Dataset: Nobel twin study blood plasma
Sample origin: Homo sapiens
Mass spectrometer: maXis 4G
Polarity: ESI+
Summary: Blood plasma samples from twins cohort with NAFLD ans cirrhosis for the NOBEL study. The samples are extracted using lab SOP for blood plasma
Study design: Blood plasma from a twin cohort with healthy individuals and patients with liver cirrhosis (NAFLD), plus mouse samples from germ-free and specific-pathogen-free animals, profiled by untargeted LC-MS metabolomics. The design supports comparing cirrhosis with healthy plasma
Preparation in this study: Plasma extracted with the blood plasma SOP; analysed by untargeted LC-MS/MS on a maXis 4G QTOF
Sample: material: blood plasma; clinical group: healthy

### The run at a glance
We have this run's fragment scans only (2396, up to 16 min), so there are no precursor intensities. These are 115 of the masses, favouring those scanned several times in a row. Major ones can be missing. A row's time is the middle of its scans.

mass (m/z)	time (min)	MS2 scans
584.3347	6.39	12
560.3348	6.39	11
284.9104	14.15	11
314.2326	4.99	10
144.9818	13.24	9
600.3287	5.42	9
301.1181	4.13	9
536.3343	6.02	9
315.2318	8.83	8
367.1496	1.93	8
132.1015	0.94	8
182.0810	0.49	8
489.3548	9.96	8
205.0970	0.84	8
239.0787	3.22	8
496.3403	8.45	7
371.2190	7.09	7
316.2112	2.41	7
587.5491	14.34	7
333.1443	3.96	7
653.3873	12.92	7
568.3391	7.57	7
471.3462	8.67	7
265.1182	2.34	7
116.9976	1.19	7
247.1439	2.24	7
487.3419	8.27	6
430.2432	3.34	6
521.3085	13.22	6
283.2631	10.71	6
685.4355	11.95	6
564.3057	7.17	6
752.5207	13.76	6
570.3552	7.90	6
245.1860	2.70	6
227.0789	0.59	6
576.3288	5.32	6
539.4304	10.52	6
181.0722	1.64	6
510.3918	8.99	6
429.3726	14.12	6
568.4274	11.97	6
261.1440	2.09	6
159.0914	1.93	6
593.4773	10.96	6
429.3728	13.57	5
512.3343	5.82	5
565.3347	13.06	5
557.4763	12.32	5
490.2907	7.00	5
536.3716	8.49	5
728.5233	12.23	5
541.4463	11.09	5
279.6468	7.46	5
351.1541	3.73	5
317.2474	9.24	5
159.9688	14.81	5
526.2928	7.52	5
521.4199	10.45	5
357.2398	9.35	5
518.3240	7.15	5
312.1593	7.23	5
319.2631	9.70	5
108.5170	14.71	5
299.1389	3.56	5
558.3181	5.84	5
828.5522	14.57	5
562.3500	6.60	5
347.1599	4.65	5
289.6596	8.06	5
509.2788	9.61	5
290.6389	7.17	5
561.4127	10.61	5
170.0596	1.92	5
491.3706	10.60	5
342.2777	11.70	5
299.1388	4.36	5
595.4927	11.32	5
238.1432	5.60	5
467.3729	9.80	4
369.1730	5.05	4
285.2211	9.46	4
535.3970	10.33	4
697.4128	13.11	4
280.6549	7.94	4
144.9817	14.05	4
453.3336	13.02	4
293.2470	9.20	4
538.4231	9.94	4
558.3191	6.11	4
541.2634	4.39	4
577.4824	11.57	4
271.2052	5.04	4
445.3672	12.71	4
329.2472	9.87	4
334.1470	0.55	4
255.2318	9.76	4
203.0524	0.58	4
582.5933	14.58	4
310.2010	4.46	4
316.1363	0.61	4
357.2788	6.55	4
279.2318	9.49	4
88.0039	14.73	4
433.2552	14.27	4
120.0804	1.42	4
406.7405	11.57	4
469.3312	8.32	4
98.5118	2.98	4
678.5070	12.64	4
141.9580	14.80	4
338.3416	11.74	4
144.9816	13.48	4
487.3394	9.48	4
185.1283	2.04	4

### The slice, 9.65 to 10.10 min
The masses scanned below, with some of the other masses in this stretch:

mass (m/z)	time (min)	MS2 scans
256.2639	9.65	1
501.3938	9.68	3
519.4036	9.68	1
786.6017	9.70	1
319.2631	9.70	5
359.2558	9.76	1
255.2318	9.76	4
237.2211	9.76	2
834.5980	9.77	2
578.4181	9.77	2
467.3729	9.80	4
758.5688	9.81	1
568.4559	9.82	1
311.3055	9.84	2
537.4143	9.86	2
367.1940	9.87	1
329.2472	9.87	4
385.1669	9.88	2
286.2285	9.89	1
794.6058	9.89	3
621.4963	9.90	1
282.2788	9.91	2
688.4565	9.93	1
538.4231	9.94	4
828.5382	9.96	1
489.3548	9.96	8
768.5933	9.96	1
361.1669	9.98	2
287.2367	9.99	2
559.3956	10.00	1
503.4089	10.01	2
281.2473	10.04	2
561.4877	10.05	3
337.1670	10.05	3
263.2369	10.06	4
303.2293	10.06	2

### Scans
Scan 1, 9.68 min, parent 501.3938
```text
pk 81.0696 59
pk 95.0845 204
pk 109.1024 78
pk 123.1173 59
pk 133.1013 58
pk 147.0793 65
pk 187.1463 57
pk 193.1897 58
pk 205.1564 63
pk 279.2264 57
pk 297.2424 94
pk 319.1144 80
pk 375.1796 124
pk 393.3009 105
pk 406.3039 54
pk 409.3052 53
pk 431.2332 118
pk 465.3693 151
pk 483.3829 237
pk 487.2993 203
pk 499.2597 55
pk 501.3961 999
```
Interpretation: Mass differences fit H2O to 483.3829. By mass alone: 133.1013 C10H13+, 81.0696 C6H9+. No confident formula. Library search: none.

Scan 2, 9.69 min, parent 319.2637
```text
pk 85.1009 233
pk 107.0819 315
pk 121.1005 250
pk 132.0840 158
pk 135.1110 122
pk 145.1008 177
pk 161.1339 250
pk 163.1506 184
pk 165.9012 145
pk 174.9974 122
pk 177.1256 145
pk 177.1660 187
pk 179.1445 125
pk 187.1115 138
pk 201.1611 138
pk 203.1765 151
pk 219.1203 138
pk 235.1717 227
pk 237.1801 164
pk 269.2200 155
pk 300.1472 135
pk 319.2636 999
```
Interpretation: The ion is C21H35O2+. This scan alone may not settle the call. Some main peaks are unassigned, so the spectrum may be mixed.

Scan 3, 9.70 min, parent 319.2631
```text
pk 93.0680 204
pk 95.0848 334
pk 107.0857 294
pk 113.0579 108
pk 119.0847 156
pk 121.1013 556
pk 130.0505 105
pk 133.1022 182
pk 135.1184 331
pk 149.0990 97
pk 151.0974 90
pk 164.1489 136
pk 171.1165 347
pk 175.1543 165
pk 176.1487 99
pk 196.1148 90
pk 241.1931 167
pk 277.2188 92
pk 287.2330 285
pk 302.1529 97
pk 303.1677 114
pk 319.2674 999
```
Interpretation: By mass alone: 121.1013 C9H13+, 119.0847 C9H11+, 107.0857 C8H11+, 95.0848 C7H11+. Tentative formulas, best first: C21H35O2+ 0.44. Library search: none.

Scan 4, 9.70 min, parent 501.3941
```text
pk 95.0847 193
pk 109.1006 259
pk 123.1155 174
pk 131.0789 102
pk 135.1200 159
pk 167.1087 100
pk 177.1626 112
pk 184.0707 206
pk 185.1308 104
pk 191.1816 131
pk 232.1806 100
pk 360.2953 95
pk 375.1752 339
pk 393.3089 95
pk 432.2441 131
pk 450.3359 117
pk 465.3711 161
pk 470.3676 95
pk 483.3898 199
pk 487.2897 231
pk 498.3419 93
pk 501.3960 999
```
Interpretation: Mass differences fit 2 H2O to 465.3711. By mass alone: 109.1006 C8H13+, 95.0847 C7H11+. No confident formula. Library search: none.

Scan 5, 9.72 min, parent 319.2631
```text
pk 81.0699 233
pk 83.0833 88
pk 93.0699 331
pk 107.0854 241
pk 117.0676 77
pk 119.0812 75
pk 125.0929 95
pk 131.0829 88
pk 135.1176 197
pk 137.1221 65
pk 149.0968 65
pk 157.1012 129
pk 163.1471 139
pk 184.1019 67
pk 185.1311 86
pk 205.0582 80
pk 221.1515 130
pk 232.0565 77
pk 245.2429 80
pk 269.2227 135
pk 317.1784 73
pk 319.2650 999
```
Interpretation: By mass alone: 163.1471 C12H19+, 119.0812 C4H11N2O2+, 107.0854 C8H11+, 93.0699 C7H9+, 81.0699 C6H9+. Tentative formulas, best first: C21H35O2+ 0.42. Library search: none.

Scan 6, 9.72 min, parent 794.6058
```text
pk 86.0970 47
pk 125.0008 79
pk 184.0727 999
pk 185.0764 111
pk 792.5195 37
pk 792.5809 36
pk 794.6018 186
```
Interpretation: Lipid: PC O-38:5 (C46H84NO7P, [M+H]+). Only the total of carbons and double bonds is known.

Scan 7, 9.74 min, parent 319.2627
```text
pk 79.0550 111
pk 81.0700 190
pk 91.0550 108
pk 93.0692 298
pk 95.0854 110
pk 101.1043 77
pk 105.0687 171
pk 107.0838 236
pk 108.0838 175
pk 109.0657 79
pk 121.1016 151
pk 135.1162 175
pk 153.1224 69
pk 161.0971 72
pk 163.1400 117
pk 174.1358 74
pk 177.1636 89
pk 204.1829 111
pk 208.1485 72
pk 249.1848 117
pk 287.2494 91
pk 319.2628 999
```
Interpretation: The ion is C21H35O2+.

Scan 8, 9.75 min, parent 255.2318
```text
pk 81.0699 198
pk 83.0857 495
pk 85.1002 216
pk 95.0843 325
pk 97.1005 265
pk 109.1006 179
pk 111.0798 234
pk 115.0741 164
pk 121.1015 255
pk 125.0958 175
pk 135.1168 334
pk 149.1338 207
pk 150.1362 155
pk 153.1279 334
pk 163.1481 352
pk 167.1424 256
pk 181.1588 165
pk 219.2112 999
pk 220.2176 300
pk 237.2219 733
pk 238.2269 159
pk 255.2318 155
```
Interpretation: Mass differences fit H2O to 237.2219, 2 H2O to 219.2112. The ion is C16H31O2+.

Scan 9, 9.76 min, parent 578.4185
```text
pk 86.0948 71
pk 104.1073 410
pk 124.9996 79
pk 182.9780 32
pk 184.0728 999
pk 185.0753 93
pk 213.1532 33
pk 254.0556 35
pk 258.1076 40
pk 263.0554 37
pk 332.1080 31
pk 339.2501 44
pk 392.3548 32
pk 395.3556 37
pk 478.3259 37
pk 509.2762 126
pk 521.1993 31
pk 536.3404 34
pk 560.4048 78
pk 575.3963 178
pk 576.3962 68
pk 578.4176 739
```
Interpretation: Fragments are those of a lysophosphatidylcholine. Mass fits LPC 22:1, C30H60NO7P, as [M+H]+.

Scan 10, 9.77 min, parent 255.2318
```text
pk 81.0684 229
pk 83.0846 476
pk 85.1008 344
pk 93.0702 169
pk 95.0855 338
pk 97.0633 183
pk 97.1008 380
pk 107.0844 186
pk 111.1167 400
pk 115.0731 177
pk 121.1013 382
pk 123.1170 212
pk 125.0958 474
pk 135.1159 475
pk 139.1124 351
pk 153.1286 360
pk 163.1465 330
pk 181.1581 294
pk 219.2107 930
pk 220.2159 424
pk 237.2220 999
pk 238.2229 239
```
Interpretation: Mass differences fit 2 H2O to 219.2107. The ion is C16H31O2+.

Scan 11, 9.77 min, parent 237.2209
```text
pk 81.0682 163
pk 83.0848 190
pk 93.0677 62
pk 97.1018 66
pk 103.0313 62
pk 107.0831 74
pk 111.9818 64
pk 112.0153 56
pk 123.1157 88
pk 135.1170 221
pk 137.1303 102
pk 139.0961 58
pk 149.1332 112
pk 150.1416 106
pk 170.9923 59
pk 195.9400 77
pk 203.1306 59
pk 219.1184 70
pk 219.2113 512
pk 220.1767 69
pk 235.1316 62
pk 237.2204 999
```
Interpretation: The ion is C16H29O+.

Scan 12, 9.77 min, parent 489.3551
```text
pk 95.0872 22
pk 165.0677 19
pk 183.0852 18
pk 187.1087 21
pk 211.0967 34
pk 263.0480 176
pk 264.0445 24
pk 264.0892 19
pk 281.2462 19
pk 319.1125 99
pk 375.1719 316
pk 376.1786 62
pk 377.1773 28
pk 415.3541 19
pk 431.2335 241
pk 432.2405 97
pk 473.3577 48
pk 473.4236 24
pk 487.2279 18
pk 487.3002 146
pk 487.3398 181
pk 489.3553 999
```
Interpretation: Ion formula probably C30H49O5+. This scan alone may not settle the call.

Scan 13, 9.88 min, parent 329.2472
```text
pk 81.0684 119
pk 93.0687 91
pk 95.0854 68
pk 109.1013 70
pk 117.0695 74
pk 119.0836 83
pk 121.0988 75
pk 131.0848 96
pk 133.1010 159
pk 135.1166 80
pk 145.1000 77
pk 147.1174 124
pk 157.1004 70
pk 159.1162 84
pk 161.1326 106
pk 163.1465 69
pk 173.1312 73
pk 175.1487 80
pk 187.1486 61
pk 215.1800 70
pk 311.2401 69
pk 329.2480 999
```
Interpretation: The ion is C22H33O2+. Class: Fatty Acyls.

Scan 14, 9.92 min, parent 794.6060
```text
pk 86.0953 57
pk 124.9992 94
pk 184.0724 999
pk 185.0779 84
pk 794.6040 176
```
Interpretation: ether phosphatidylcholine; PC O-38:5; C46H84NO7P; [M+H]+.

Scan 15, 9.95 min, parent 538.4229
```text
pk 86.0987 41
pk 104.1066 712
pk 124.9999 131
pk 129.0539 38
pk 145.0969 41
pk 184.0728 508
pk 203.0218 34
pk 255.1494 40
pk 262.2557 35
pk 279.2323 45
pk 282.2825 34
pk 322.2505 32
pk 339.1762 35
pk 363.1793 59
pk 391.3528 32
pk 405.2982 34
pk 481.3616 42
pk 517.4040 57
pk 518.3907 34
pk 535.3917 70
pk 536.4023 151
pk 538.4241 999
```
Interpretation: Tentatively the lipid LPC O-20:0 (C28H60NO6P, [M+H]+).

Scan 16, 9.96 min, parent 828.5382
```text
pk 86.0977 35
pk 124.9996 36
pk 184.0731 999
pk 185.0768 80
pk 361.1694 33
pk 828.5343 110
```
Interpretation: Ion formula probably C44H79NO11P+. Class: Glycerophospholipids. This scan alone may not settle the call.

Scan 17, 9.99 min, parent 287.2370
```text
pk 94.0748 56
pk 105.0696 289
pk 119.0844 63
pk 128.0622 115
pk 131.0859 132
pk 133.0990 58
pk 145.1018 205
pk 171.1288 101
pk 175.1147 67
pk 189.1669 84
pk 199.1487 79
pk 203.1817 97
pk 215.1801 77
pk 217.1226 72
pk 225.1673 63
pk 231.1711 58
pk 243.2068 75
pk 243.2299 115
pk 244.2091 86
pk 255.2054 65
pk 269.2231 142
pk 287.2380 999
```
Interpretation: By mass alone: 105.0696 C8H9+. No confident formula. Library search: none.

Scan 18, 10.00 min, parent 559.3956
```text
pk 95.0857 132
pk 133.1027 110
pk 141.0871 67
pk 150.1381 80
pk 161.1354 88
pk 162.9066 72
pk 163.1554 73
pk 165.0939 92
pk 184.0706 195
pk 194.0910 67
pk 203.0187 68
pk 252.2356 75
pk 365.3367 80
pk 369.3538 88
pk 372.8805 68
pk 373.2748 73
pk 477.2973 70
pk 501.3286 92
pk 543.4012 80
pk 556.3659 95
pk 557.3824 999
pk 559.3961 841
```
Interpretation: Ion formula probably C32H56NaO6+. This scan alone may not settle the call.

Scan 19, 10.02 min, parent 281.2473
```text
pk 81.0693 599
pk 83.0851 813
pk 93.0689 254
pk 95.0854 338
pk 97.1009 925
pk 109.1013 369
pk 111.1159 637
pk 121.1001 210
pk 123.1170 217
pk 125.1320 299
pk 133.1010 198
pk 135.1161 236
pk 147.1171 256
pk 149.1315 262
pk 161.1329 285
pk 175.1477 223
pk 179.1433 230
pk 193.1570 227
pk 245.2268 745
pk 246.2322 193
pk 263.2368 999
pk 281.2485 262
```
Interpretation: Mass differences fit H2O to 263.2368, 2 H2O to 245.2268. Ion C18H33O2+, likely [M+H]+ of C18H32O2; structure open. Class: Fatty Acyls.

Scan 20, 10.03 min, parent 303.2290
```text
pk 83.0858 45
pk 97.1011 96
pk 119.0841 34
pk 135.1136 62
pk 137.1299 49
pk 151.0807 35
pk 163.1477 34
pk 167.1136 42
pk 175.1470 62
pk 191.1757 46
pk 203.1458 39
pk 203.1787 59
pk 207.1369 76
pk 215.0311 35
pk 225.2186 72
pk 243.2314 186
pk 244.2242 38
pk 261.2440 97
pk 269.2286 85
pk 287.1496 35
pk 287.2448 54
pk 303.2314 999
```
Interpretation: Comes out with scan 19, and the two masses fit one molecule, C18H32O2, as [M+H]+ there and [M+Na]+ here. Without that clue: By mass alone: 163.1477 C12H19+, 97.1011 C7H13+, 83.0858 C6H11+. No confident formula. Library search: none.

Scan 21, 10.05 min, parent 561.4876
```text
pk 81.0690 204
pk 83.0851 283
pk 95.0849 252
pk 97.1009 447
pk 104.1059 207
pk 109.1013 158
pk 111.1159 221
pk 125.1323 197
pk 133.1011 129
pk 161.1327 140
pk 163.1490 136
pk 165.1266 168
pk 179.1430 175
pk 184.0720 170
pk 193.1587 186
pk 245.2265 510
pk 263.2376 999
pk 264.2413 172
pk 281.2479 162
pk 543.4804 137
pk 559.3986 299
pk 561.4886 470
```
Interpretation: Elutes with scan 19, and the two masses fit one molecule, C18H32O2, as [M+H]+ there and [2M+H]+ here. That would make the ion C36H65O4+.

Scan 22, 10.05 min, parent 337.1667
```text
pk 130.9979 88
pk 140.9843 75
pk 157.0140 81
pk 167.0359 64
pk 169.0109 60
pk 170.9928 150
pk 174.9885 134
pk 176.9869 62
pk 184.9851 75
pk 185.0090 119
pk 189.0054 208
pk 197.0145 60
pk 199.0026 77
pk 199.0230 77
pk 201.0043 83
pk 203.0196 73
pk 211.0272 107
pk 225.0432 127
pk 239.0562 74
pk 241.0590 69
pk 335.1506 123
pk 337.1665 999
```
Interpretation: Likely metal adduct ion.

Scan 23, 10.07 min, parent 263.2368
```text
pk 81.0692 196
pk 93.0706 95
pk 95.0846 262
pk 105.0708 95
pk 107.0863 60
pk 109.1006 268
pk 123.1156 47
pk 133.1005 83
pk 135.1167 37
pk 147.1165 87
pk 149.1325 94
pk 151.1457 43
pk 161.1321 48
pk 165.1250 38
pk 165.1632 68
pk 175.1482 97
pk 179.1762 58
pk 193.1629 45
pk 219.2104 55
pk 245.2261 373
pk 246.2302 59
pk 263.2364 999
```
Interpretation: Appears at about the same time as scan 19, and the two masses fit one molecule, C18H32O2, as [M+H]+ there and [M+H-H2O]+ here. The ion is then C18H31O+.

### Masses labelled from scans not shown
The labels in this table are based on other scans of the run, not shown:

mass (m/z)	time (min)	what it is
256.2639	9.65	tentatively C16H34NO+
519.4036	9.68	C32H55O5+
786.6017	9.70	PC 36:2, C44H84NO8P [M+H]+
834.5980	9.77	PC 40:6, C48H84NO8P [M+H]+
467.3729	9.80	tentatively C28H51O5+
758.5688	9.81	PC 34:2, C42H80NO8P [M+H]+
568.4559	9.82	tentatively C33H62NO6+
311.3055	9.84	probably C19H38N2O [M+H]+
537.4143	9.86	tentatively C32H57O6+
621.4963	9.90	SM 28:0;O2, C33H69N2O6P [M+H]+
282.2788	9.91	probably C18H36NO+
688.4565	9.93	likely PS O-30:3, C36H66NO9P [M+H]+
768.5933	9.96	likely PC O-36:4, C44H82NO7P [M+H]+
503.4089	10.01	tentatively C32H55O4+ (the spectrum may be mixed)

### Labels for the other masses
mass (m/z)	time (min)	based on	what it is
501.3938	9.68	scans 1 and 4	unassigned
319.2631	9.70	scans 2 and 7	probably C21H35O2+ (the spectrum may be mixed)
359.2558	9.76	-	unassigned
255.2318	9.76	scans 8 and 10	C16H31O2+
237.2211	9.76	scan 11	probably C16H29O+
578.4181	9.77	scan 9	LPC 22:1, C30H60NO7P [M+H]+
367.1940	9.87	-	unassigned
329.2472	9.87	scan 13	C22H33O2+
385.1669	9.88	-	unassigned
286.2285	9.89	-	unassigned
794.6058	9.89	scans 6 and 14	PC O-38:5, C46H84NO7P [M+H]+
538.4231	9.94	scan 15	tentatively LPC O-20:0, C28H60NO6P [M+H]+
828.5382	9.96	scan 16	tentatively C44H79NO11P+
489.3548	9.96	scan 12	tentatively C30H49O5+
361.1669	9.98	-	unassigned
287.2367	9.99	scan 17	unassigned
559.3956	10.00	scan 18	tentatively C32H56NaO6+
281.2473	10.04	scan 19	probably C18H32O2 [M+H]+
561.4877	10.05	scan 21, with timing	probably [2M+H]+ of the molecule that gives 281.2473 (C18H32O2)
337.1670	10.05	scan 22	probably a metal adduct ion
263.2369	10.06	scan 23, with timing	probably [M+H-H2O]+ of the molecule that gives 281.2473 (C18H32O2)
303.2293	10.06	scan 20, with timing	probably [M+Na]+ of the molecule that gives 281.2473 (C18H32O2)

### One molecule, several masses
- At 10.04 min, 4 masses probably come from one molecule, C18H32O2: 281.2473 [M+H]+, 303.2293 [M+Na]+, 263.2369 [M+H-H2O]+ and 561.4877 [2M+H]+.